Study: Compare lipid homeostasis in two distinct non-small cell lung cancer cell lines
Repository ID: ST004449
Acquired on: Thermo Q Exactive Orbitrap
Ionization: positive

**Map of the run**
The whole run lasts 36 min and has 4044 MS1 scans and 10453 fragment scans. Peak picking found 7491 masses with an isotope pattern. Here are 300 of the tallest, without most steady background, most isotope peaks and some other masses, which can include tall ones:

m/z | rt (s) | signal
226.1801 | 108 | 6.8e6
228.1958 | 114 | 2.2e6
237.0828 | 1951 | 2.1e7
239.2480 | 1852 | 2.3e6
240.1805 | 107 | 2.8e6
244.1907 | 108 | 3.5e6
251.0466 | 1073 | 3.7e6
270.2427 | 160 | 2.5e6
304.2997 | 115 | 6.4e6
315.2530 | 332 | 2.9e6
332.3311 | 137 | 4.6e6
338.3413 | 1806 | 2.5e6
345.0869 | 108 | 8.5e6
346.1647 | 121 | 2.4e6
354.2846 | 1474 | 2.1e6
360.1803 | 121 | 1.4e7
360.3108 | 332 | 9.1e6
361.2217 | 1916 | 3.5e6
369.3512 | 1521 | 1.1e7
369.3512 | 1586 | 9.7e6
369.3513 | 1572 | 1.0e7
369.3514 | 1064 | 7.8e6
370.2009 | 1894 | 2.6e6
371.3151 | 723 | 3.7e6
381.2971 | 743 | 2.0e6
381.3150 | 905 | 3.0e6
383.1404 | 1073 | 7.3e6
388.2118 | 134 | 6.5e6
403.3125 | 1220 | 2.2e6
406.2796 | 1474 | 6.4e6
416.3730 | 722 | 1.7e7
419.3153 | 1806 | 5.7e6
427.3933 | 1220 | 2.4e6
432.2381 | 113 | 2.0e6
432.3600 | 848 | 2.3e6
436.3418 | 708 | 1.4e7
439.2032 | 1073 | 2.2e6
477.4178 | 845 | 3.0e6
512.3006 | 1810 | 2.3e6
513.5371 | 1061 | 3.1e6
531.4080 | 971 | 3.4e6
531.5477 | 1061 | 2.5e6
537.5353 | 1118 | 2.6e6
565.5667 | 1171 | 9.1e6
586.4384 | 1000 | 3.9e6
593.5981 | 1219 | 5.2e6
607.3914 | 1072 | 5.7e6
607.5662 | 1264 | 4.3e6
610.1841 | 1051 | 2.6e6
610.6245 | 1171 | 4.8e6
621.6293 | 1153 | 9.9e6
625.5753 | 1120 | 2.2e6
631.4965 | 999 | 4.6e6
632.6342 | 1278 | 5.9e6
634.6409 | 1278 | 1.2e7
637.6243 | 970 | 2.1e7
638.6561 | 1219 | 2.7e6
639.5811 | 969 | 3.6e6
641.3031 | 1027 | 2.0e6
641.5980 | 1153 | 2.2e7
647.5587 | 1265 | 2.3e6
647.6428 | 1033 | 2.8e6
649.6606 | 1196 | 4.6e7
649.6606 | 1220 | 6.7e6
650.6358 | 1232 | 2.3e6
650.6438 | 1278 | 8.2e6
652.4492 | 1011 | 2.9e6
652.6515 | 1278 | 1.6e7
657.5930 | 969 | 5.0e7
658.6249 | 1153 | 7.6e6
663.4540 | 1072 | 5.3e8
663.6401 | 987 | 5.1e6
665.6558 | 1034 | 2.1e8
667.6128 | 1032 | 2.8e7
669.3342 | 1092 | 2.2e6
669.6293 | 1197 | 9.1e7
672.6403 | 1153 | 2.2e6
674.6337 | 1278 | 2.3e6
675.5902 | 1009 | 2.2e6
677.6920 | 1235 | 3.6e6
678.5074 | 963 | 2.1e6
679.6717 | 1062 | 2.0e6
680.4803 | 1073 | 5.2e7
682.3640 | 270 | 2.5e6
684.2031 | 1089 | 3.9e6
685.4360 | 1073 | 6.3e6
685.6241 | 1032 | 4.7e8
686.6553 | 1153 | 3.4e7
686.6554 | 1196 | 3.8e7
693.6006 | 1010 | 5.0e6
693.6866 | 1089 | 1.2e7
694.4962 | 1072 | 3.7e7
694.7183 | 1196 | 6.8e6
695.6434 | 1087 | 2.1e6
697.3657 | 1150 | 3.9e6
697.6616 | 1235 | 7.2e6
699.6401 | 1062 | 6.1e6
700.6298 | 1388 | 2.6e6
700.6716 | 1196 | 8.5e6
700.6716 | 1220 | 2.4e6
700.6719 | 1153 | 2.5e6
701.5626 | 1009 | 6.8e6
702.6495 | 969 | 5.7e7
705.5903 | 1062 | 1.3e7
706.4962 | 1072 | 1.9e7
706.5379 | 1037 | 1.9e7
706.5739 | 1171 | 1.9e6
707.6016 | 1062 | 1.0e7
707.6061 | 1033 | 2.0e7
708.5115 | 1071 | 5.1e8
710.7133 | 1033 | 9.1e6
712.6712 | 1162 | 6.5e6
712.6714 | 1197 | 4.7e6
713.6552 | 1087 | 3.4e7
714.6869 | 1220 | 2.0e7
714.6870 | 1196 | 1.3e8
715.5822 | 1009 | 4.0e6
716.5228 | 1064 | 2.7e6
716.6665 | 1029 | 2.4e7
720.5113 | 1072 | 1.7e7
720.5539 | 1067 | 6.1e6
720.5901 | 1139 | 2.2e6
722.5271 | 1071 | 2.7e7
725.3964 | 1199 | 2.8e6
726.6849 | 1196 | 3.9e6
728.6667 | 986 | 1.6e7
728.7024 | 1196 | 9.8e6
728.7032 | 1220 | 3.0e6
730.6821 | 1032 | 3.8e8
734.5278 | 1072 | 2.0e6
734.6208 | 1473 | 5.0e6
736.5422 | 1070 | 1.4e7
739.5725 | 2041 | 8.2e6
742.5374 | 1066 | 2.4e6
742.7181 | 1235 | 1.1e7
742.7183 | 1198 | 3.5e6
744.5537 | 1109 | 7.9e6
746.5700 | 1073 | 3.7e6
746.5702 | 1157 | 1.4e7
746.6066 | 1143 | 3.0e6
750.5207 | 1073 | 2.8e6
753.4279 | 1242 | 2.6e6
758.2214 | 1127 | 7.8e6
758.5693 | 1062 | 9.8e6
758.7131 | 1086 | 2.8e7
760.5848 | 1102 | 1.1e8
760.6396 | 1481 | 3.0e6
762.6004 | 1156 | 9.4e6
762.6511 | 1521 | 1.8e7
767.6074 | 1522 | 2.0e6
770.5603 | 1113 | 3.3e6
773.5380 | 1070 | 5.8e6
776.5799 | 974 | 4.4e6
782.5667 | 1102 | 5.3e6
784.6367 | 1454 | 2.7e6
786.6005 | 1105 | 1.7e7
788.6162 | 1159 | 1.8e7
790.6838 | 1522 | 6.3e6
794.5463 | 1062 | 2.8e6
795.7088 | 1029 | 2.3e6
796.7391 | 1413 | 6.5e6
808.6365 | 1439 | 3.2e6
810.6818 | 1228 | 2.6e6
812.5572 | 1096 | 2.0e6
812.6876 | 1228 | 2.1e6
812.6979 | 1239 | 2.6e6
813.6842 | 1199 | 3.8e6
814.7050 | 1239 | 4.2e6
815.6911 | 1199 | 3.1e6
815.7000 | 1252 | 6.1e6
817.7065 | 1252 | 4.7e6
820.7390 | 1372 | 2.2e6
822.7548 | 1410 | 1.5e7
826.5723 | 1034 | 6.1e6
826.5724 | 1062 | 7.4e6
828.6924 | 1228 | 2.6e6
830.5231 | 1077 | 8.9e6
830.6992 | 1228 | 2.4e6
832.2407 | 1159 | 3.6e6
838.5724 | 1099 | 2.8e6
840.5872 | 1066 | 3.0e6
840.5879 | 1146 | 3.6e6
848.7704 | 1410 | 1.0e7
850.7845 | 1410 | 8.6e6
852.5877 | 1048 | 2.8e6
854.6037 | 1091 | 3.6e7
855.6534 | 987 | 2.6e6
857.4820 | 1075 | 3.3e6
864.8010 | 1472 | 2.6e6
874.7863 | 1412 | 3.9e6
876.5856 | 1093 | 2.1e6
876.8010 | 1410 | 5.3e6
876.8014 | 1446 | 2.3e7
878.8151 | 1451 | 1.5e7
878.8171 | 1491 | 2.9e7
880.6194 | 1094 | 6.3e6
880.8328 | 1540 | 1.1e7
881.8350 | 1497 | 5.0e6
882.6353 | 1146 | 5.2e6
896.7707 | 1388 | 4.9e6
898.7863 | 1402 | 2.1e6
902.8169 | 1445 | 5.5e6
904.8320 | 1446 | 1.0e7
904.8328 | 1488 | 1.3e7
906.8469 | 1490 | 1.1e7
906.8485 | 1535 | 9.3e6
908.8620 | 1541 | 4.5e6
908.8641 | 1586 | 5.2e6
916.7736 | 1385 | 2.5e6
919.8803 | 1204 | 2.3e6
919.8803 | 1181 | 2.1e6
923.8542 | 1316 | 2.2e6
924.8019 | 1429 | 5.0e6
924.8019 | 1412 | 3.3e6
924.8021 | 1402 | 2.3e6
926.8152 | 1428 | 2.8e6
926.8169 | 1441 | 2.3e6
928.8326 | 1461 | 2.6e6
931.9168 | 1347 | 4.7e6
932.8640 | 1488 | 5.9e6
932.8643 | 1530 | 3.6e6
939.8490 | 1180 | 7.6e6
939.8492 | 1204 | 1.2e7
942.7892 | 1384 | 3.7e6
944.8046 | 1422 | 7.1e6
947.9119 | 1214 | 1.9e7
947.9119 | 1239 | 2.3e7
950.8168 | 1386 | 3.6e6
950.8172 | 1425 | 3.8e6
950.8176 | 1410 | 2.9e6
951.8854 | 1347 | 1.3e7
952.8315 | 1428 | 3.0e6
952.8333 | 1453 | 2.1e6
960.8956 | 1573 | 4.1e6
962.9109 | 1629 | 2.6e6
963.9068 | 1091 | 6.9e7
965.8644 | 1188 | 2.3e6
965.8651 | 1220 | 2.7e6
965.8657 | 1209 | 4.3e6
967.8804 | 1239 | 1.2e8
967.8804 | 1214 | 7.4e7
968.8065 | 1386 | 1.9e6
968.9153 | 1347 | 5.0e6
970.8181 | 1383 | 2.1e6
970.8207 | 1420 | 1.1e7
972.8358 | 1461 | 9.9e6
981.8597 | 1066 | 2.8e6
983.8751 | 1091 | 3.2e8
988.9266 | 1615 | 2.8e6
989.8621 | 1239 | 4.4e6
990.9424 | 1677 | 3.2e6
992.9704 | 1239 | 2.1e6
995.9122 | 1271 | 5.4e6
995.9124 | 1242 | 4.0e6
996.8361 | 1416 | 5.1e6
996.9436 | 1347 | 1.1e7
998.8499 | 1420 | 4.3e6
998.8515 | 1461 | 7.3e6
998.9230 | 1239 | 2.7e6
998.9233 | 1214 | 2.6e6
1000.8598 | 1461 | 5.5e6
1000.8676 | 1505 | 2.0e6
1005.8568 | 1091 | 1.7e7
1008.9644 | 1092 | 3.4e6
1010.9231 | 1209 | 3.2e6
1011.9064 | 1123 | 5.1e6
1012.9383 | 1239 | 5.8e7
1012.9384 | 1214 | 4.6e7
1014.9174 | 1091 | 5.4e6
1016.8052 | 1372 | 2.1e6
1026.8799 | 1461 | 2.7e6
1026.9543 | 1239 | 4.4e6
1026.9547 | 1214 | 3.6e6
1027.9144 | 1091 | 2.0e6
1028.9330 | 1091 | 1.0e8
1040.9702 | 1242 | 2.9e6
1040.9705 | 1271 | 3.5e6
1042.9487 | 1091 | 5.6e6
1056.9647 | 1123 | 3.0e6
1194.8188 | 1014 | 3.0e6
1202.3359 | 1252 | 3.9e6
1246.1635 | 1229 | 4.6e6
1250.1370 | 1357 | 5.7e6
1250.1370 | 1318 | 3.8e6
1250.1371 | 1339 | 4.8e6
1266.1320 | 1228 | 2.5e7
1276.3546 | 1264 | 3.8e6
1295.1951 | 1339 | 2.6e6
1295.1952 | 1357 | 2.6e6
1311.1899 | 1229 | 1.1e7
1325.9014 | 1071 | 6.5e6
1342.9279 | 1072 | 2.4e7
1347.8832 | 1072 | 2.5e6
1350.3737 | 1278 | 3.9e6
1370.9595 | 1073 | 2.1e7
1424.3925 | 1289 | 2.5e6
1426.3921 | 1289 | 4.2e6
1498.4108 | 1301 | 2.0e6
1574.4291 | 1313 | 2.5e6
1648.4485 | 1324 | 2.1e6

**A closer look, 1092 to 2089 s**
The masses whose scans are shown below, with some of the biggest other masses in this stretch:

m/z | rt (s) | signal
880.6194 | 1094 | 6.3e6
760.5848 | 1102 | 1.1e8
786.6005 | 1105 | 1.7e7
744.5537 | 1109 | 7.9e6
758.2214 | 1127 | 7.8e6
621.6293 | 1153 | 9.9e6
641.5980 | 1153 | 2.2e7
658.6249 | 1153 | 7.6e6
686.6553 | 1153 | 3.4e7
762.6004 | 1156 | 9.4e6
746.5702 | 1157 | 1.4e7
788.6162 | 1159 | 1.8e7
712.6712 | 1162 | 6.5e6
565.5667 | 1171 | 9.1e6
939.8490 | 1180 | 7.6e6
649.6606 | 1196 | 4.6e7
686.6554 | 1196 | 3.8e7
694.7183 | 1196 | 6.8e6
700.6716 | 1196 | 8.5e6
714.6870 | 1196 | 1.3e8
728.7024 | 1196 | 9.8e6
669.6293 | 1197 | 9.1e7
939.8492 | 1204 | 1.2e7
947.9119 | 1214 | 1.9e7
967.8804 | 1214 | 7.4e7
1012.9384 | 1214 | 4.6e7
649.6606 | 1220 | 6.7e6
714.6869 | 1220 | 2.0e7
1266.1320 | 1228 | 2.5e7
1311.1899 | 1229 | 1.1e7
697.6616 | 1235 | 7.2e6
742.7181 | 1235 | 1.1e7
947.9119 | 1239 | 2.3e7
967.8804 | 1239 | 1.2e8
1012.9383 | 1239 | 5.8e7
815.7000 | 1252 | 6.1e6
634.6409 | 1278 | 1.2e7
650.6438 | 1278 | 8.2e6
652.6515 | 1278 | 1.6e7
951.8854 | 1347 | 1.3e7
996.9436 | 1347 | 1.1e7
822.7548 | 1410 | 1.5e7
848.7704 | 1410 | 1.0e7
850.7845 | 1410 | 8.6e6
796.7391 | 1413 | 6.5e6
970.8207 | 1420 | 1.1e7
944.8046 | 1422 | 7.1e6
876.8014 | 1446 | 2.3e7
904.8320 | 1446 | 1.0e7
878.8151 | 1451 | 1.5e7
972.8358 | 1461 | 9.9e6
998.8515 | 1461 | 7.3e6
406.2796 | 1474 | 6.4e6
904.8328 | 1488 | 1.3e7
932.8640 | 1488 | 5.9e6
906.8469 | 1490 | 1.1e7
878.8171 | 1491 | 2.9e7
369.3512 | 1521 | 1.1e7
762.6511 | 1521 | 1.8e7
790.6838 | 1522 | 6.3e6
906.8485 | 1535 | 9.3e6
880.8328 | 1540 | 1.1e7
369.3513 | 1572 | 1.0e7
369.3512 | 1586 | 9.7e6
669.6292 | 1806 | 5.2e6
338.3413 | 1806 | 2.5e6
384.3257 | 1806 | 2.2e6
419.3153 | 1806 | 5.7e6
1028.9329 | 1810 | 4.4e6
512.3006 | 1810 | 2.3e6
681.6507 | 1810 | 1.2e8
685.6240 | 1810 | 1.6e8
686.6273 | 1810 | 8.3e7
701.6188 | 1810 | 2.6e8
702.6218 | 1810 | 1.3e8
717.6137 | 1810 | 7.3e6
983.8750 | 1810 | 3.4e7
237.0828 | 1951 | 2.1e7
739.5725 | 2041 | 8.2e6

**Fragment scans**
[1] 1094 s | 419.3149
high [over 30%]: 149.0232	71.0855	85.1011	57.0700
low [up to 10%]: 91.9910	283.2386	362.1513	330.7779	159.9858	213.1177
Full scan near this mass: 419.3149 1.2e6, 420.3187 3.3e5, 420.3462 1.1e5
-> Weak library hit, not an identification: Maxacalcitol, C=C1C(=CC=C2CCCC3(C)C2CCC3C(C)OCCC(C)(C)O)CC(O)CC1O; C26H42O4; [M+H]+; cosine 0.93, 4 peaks. Ranked ion formulas (unconfirmed): C26H43O4+ 0.83. Assuming C26H43O4+: fragments: 149.0232 C8H5O3+, 85.1011 C6H13+, 71.0855 C5H11+, 57.0700 C4H9+.

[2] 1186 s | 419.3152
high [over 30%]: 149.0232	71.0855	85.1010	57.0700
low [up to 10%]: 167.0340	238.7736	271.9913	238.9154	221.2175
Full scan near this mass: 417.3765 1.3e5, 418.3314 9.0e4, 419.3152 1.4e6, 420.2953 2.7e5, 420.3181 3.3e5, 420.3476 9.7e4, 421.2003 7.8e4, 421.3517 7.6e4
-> Formula only (level 4): ion C26H43O4+; adduct uncertain.
Assigned peaks:
  167.0340 C8H7O4+
  149.0232 C8H5O3+
  85.1010 C6H13+
  71.0855 C5H11+
  57.0700 C4H9+

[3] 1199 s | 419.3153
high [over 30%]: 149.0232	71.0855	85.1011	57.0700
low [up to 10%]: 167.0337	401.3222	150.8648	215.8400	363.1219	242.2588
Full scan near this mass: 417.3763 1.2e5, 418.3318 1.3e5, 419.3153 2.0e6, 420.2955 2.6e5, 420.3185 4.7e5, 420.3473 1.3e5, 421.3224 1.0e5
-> Formula only (level 4): ion C26H43O4+; adduct uncertain.
Assigned peaks:
  167.0337 C8H7O4+
  149.0232 C8H5O3+
  85.1011 C6H13+
  71.0855 C5H11+
  57.0700 C4H9+

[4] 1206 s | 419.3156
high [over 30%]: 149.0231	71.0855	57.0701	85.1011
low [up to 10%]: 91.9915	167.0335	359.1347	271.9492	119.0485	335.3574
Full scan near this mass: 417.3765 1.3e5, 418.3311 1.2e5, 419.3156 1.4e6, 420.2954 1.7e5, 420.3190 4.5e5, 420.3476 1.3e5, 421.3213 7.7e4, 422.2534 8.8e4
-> Composition C26H43O4+; not identified further. (p = 1.00). Likely class: Benzene and substituted derivatives.
Assigned peaks:
  149.0231 C8H5O3+
  85.1011 C6H13+
  71.0855 C5H11+
  57.0701 C4H9+

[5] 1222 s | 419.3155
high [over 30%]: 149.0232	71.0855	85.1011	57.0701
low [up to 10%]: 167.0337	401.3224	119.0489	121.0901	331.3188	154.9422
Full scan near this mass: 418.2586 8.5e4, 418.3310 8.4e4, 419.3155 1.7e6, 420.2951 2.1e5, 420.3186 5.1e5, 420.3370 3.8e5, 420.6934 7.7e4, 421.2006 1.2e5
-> Composition C26H43O4+; not identified further. (p = 1.00). Likely class: Benzene and substituted derivatives.
Assigned peaks:
  167.0337 C8H7O4+
  149.0232 C8H5O3+
  85.1011 C6H13+
  71.0855 C5H11+
  57.0701 C4H9+

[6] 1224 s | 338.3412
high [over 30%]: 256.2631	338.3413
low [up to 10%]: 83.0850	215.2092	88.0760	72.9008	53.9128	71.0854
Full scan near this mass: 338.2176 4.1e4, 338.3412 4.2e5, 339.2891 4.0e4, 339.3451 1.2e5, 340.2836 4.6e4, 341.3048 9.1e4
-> Composition C22H44NO+; not identified further. (p = 1.00).
Assigned peaks:
  338.3413 C22H44NO+ (precursor)
  256.2631 C16H34NO+ (loss of C6H10)

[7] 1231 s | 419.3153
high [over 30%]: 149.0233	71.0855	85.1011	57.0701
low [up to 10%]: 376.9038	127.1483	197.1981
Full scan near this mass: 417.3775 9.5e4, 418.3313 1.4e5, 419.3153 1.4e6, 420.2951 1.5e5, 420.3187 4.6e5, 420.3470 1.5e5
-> Precursor ion composition C26H43O4+; no structure assigned.
Assigned peaks:
  149.0233 C8H5O3+
  85.1011 C6H13+
  71.0855 C5H11+
  57.0701 C4H9+

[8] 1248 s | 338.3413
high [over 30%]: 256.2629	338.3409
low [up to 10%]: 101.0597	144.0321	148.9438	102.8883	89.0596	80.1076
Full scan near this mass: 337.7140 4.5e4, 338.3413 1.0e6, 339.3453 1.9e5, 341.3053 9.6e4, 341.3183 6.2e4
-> Tentative composition C22H44NO+. (p = 0.83).
Assigned peaks:
  338.3409 C22H44NO+ (precursor)
  256.2629 C16H34NO+ (loss of C6H10)
Chance of each structure for C22H43NO [M+H]+:
  N-cyclohexylhexadecanamide, CCCCCCCCCCCCCCCC(=O)NC1CCCCC1: 0.17
  other: 0.83

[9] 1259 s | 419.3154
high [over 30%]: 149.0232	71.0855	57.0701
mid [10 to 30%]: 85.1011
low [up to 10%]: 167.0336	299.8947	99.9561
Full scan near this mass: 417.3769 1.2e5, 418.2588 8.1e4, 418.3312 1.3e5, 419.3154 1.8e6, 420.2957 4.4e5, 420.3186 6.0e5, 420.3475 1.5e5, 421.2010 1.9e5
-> C26H43O4+ fits the precursor's mass; [M+H]+ of C26H42O4. Structure not assigned.
Assigned peaks:
  167.0336 C8H7O4+
  149.0232 C8H5O3+
  85.1011 C6H13+
  71.0855 C5H11+
  57.0701 C4H9+

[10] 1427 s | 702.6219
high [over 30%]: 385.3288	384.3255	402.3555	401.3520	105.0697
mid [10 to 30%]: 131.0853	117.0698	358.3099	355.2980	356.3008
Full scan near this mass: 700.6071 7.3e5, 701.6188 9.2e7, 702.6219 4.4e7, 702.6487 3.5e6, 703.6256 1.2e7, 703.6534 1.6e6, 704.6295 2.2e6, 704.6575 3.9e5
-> By mass alone: 131.0853 C10H11+, 117.0698 C9H9+, 105.0697 C8H9+.

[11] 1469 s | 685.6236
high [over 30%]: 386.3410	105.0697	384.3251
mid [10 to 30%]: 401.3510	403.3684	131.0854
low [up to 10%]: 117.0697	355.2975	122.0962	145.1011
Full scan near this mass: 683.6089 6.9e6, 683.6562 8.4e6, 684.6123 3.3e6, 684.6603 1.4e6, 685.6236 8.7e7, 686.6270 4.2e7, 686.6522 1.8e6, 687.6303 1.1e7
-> Tentative composition C44H81N2O3+. (p = 0.67).
Assigned peaks:
  403.3684 C26H47N2O+
  401.3510 C26H45N2O+
  386.3410 C26H44NO+
  384.3251 C26H42NO+
  145.1011 C11H13+
  131.0854 C10H11+
  122.0962 C8H12N+
  117.0697 C9H9+
  105.0697 C8H9+
Chance of each structure for C44H80N2O3 [M+H]+:
  CCCCCCCCCCCCCCCCCC(=O)NCc1cccc(CNC(=O)CCCCCCCCCCC(O)CCCCCC)c1: 0.15
  CCCCCCCCCCCCCCCCCC(=O)NCc1ccc(CNC(=O)CCCCCCCCCCC(O)CCCCCC)cc1 (in silico): 0.04
  other: 0.81

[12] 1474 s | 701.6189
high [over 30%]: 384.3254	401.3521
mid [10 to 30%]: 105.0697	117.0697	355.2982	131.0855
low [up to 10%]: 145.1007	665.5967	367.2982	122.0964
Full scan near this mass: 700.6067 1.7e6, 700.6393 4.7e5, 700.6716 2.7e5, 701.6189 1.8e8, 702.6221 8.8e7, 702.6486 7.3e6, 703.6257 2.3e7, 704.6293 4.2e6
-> [M+H]+ of C44H80N2O4; a weak lead is CCCCCCC(O)CCCCCCCCCCC(=O)NCc1cccc(CNC(=O)CCCCCCCCCCC(O)CCCCCC)c1 or something close to it. (p = 0.54). Likely class: Fatty Acyls.
Assigned peaks:
  665.5967 C44H77N2O2+ (loss of 2 H2O)
  401.3521 C26H45N2O+
  384.3254 C26H42NO+
  367.2982 C26H39O+
  355.2982 C25H39O+
  145.1007 C11H13+
  131.0855 C10H11+
  117.0697 C9H9+
  105.0697 C8H9+

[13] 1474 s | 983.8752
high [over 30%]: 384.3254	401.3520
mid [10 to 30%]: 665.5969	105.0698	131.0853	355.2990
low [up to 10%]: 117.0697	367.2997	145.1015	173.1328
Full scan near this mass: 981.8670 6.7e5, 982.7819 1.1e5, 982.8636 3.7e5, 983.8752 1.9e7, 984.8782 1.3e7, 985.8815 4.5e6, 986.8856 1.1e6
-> By mass alone: 131.0853 C10H11+, 117.0697 C9H9+, 105.0698 C8H9+.

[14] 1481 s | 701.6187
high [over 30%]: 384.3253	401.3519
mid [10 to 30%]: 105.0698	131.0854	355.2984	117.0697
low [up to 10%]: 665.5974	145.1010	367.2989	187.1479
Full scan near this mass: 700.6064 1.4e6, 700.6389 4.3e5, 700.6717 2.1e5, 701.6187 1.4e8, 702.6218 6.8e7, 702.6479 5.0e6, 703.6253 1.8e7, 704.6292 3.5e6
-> [M+H]+ of C44H80N2O4; a weak lead is CCCCCCC(O)CCCCCCCCCCC(=O)NCc1cccc(CNC(=O)CCCCCCCCCCC(O)CCCCCC)c1 or something close to it. (p = 0.54). Likely class: Fatty Acyls.
Assigned peaks:
  665.5974 C44H77N2O2+ (loss of 2 H2O)
  401.3519 C26H45N2O+
  384.3253 C26H42NO+
  367.2989 C26H39O+
  355.2984 C25H39O+
  145.1010 C11H13+
  131.0854 C10H11+
  117.0697 C9H9+
  105.0698 C8H9+

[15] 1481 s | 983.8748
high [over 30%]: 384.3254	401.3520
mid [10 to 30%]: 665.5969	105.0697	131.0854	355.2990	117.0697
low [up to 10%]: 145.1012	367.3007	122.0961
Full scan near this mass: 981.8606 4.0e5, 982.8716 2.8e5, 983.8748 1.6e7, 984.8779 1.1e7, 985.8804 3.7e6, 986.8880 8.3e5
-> By mass alone: 145.1012 C11H13+, 131.0854 C10H11+, 117.0697 C9H9+, 105.0697 C8H9+.

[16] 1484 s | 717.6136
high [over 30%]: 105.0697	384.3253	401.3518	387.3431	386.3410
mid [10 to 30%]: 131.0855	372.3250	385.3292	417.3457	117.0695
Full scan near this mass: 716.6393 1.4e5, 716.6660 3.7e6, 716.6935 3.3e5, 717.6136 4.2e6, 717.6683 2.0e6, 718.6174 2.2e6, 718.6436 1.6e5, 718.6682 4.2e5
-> By mass alone: 131.0855 C10H11+, 117.0695 C9H9+, 105.0697 C8H9+.

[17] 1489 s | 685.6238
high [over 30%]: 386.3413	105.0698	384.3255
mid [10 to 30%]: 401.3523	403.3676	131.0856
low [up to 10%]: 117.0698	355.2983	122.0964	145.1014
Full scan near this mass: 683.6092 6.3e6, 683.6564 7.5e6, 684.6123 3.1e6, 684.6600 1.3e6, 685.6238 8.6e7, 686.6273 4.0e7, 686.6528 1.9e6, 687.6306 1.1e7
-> Tentative composition C44H81N2O3+. (p = 0.67).
Assigned peaks:
  403.3676 C26H47N2O+
  401.3523 C26H45N2O+
  386.3413 C26H44NO+
  384.3255 C26H42NO+
  355.2983 C25H39O+
  145.1014 C11H13+
  131.0856 C10H11+
  122.0964 C8H12N+
  117.0698 C9H9+
  105.0698 C8H9+
Chance of each structure for C44H80N2O3 [M+H]+:
  CCCCCCCCCCCCCCCCCC(=O)NCc1cccc(CNC(=O)CCCCCCCCCCC(O)CCCCCC)c1: 0.15
  CCCCCCCCCCCCCCCCCC(=O)NCc1ccc(CNC(=O)CCCCCCCCCCC(O)CCCCCC)cc1 (in silico): 0.04
  other: 0.81

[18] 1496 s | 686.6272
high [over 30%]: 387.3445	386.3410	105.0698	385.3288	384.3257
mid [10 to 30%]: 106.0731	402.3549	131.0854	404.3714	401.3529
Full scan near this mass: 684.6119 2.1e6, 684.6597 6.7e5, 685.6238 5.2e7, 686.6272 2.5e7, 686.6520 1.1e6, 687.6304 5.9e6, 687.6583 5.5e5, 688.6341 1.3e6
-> By mass alone: 131.0854 C10H11+, 105.0698 C8H9+.

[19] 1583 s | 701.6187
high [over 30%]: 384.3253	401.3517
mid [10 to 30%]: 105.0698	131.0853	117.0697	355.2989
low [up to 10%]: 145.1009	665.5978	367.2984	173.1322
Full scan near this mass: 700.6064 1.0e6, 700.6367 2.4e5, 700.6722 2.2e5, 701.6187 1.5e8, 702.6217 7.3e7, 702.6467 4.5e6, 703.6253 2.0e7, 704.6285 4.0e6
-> [M+H]+ of C44H80N2O4; a weak lead is CCCCCCC(O)CCCCCCCCCCC(=O)NCc1cccc(CNC(=O)CCCCCCCCCCC(O)CCCCCC)c1 or something close to it. (p = 0.54). Likely class: Fatty Acyls.
Assigned peaks:
  665.5978 C44H77N2O2+ (loss of 2 H2O)
  401.3517 C26H45N2O+
  384.3253 C26H42NO+
  367.2984 C26H39O+
  355.2989 C25H39O+
  145.1009 C11H13+
  131.0853 C10H11+
  117.0697 C9H9+
  105.0698 C8H9+

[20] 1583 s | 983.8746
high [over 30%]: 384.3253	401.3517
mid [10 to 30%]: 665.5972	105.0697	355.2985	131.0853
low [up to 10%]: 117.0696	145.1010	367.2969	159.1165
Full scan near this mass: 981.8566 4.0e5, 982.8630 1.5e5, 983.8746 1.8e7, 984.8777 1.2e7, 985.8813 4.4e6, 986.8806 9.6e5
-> By mass alone: 145.1010 C11H13+, 131.0853 C10H11+, 117.0696 C9H9+, 105.0697 C8H9+.

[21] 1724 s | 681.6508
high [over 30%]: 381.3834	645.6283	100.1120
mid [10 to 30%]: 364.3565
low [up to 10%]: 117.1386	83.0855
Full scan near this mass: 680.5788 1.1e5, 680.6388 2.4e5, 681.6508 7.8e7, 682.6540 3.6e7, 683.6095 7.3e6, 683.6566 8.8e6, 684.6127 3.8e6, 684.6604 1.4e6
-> [M+H]+ of C42H84N2O4; a weak lead is CCCCCCC(O)CCCCCCCCCCC(=O)NCCCCCCNC(=O)CCCCCCCCCCC(O)CCCCCC or something close to it. (p = 0.51). Likely class: Fatty Acyls.
Assigned peaks:
  645.6283 C42H81N2O2+ (loss of 2 H2O)
  381.3834 C24H49N2O+
  364.3565 C24H46NO+
  117.1386 C6H17N2+
  100.1120 C6H14N+

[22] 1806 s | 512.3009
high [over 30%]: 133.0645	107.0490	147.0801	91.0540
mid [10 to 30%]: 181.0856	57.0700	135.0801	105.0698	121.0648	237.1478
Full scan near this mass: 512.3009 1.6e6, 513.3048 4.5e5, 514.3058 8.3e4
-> Tentative composition C30H42NO6+. (p = 0.66).
Assigned peaks:
  237.1478 C14H21O3+
  181.0856 C10H13O3+
  147.0801 C10H11O+
  135.0801 C9H11O+
  133.0645 C9H9O+
  121.0648 C8H9O+
  107.0490 C7H7O+
  105.0698 C8H9+
  91.0540 C7H7+
  57.0700 C4H9+

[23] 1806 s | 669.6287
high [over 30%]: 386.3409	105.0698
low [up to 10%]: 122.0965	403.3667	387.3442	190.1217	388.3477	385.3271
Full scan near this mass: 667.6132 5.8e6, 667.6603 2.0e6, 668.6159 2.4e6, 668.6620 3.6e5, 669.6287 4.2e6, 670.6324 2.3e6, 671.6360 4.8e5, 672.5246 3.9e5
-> Tentative composition C44H81N2O2+. (p = 0.87).
Assigned peaks:
  386.3409 C26H44NO+
  122.0965 C8H12N+
  105.0698 C8H9+

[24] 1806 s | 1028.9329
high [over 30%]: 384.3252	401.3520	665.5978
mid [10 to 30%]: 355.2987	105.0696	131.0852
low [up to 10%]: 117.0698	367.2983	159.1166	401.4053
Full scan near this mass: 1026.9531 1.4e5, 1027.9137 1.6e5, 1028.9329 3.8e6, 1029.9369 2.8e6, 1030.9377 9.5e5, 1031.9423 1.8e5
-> By mass alone: 131.0852 C10H11+, 117.0698 C9H9+, 105.0696 C8H9+.

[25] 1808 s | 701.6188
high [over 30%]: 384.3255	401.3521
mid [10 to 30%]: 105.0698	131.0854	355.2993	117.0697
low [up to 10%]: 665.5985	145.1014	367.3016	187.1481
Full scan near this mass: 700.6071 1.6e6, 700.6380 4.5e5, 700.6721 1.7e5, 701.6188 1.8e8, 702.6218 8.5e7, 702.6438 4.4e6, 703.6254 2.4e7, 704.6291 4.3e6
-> [M+H]+ of C44H80N2O4; a weak lead is CCCCCCC(O)CCCCCCCCCCC(=O)NCc1cccc(CNC(=O)CCCCCCCCCCC(O)CCCCCC)c1 or something close to it. (p = 0.54). Likely class: Fatty Acyls.
Assigned peaks:
  665.5985 C44H77N2O2+ (loss of 2 H2O)
  401.3521 C26H45N2O+
  384.3255 C26H42NO+
  355.2993 C25H39O+
  145.1014 C11H13+
  131.0854 C10H11+
  117.0697 C9H9+
  105.0698 C8H9+

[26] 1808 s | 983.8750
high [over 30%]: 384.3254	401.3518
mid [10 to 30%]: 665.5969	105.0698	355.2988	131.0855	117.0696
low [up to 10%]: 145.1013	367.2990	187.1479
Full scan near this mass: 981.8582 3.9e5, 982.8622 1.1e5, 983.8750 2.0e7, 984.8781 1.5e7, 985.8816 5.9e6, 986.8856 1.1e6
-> By mass alone: 131.0855 C10H11+, 117.0696 C9H9+, 105.0698 C8H9+.

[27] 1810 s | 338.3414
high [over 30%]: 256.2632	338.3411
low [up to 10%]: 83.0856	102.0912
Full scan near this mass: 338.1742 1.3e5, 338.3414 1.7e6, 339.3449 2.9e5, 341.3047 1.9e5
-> Likely N-cyclohexylhexadecanamide, CCCCCCCCCCCCCCCC(=O)NC1CCCCC1 or a close isomer (C22H43NO, [M+H]+). (p = 0.73). Likely class: Fatty Acyls.
Assigned peaks:
  338.3411 C22H44NO+ (precursor)
  256.2632 C16H34NO+ (loss of C6H10)

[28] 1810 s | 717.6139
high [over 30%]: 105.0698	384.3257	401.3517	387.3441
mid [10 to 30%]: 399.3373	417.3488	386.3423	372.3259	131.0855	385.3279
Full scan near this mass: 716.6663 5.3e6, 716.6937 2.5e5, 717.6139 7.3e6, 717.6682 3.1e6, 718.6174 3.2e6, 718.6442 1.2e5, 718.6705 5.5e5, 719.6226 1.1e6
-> By mass alone: 131.0855 C10H11+, 105.0698 C8H9+.

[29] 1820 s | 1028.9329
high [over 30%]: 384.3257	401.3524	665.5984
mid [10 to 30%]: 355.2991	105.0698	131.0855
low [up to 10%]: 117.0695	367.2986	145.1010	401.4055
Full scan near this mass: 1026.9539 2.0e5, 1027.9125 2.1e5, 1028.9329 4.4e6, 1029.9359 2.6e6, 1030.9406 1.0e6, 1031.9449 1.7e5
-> By mass alone: 131.0855 C10H11+, 117.0695 C9H9+, 105.0698 C8H9+.

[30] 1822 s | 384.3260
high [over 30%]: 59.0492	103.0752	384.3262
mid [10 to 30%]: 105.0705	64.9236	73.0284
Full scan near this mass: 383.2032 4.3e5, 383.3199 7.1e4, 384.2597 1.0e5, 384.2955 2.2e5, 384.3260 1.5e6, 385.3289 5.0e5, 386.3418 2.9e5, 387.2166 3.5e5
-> Tentative composition C26H42NO+.

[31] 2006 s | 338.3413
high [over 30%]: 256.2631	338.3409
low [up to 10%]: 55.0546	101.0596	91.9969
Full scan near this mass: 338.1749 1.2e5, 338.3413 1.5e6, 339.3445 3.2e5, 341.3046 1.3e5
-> Composition C22H44NO+; not identified further. (p = 1.00).
Assigned peaks:
  338.3409 C22H44NO+ (precursor)
  256.2631 C16H34NO+ (loss of C6H10)

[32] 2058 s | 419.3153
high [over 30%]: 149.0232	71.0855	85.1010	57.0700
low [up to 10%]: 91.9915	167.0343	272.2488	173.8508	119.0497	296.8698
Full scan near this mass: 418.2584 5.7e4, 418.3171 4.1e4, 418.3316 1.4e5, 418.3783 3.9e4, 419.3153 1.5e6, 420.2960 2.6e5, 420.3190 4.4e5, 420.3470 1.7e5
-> C26H43O4+; most likely C26H42O4 as [M+H]+. No structure assigned. (p = 0.98). Likely class: Benzene and substituted derivatives.
Assigned peaks:
  167.0343 C8H7O4+
  149.0232 C8H5O3+
  85.1010 C6H13+
  71.0855 C5H11+
  57.0700 C4H9+

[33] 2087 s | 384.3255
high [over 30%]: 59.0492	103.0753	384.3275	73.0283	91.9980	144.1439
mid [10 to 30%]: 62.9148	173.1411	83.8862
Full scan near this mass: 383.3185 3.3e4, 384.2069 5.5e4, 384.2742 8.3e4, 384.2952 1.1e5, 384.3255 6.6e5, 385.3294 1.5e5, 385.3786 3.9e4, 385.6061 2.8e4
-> By mass alone: 103.0753 C5H11O2+, 73.0283 C3H5O2+, 59.0492 C3H7O+.

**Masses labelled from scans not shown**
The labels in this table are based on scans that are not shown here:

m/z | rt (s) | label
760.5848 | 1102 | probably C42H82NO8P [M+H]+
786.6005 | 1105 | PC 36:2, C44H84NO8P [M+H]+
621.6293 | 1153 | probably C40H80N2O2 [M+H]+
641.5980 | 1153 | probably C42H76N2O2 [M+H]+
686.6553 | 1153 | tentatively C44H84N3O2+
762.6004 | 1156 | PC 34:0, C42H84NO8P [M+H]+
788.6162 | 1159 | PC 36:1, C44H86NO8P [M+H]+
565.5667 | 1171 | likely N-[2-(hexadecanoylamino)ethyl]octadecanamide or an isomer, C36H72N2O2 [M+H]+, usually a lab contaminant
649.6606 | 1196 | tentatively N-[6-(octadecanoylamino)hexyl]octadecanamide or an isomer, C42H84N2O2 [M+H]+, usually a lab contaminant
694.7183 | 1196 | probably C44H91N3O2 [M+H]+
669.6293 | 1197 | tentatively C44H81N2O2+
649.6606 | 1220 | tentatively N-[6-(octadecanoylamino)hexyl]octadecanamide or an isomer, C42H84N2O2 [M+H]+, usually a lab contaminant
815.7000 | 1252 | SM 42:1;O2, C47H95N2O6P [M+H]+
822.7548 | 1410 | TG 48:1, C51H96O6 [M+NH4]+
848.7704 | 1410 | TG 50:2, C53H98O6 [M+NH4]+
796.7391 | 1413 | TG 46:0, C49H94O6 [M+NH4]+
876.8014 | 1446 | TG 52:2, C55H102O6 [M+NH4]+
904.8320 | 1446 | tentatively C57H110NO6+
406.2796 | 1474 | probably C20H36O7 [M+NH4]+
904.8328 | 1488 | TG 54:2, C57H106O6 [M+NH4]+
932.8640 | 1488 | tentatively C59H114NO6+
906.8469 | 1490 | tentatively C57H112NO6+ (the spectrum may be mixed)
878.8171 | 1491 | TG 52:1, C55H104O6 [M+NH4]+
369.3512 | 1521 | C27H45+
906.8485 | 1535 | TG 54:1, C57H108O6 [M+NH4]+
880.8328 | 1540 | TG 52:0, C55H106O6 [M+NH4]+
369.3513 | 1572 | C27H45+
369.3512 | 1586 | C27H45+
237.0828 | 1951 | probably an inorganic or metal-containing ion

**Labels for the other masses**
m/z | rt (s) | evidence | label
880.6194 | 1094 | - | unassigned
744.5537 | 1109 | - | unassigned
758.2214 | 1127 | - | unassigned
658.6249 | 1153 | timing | probably [M+NH4]+ of the molecule that gives 641.5980 (C42H76N2O2)
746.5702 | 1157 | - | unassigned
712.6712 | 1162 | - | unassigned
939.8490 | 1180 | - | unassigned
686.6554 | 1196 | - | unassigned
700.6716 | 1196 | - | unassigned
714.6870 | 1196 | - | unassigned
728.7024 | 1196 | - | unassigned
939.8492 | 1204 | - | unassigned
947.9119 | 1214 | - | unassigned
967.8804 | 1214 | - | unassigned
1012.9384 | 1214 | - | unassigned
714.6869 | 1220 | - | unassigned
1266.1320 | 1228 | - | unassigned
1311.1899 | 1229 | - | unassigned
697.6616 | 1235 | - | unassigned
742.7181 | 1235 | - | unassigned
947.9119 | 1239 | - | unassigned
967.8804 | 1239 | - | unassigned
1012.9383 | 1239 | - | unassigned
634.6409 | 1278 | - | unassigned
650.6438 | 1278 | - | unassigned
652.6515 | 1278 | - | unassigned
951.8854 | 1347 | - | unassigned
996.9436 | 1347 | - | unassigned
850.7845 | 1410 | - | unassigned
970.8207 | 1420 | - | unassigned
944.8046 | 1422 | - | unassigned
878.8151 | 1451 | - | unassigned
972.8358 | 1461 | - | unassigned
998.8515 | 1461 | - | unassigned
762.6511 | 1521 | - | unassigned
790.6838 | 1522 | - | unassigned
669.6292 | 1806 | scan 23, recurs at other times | tentatively C44H81N2O2+ (perhaps background, or a peak's tail)
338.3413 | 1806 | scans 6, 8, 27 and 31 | likely N-cyclohexylhexadecanamide or an isomer, C22H43NO [M+H]+, usually a lab contaminant
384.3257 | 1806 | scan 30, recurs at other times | tentatively C26H42NO+ (perhaps background, or a peak's tail)
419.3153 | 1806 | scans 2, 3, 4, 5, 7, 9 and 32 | probably C26H42O4 [M+H]+
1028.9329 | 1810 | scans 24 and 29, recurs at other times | unassigned (perhaps background, or a peak's tail)
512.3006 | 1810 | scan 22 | tentatively C30H42NO6+
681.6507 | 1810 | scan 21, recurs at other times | tentatively CCCCCCC(O)CCCCCCCCCCC(=O)NCCCCCCNC(=O)CCCCCCCCCCC(O)CCCCCC or an isomer, C42H84N2O4 [M+H]+, usually a lab contaminant (perhaps background, or a peak's tail)
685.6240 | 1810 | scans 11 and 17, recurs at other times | tentatively C44H81N2O3+ (perhaps background, or a peak's tail)
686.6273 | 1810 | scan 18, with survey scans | probably an isotope peak of 685.6240
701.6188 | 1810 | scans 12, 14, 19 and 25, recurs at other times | tentatively CCCCCCC(O)CCCCCCCCCCC(=O)NCc1cccc(CNC(=O)CCCCCCCCCCC(O)CCCCCC)c1 or an isomer, C44H80N2O4 [M+H]+, usually a lab contaminant (perhaps background, or a peak's tail)
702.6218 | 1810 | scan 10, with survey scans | probably an isotope peak of 701.6188
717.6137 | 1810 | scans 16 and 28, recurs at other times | unassigned (perhaps background, or a peak's tail)
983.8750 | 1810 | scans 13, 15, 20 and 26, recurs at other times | unassigned (perhaps background, or a peak's tail)
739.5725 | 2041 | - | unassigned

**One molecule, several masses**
- At 1153 s, 2 masses probably come from one molecule, C42H76N2O2: 641.5980 [M+H]+ and 658.6249 [M+NH4]+.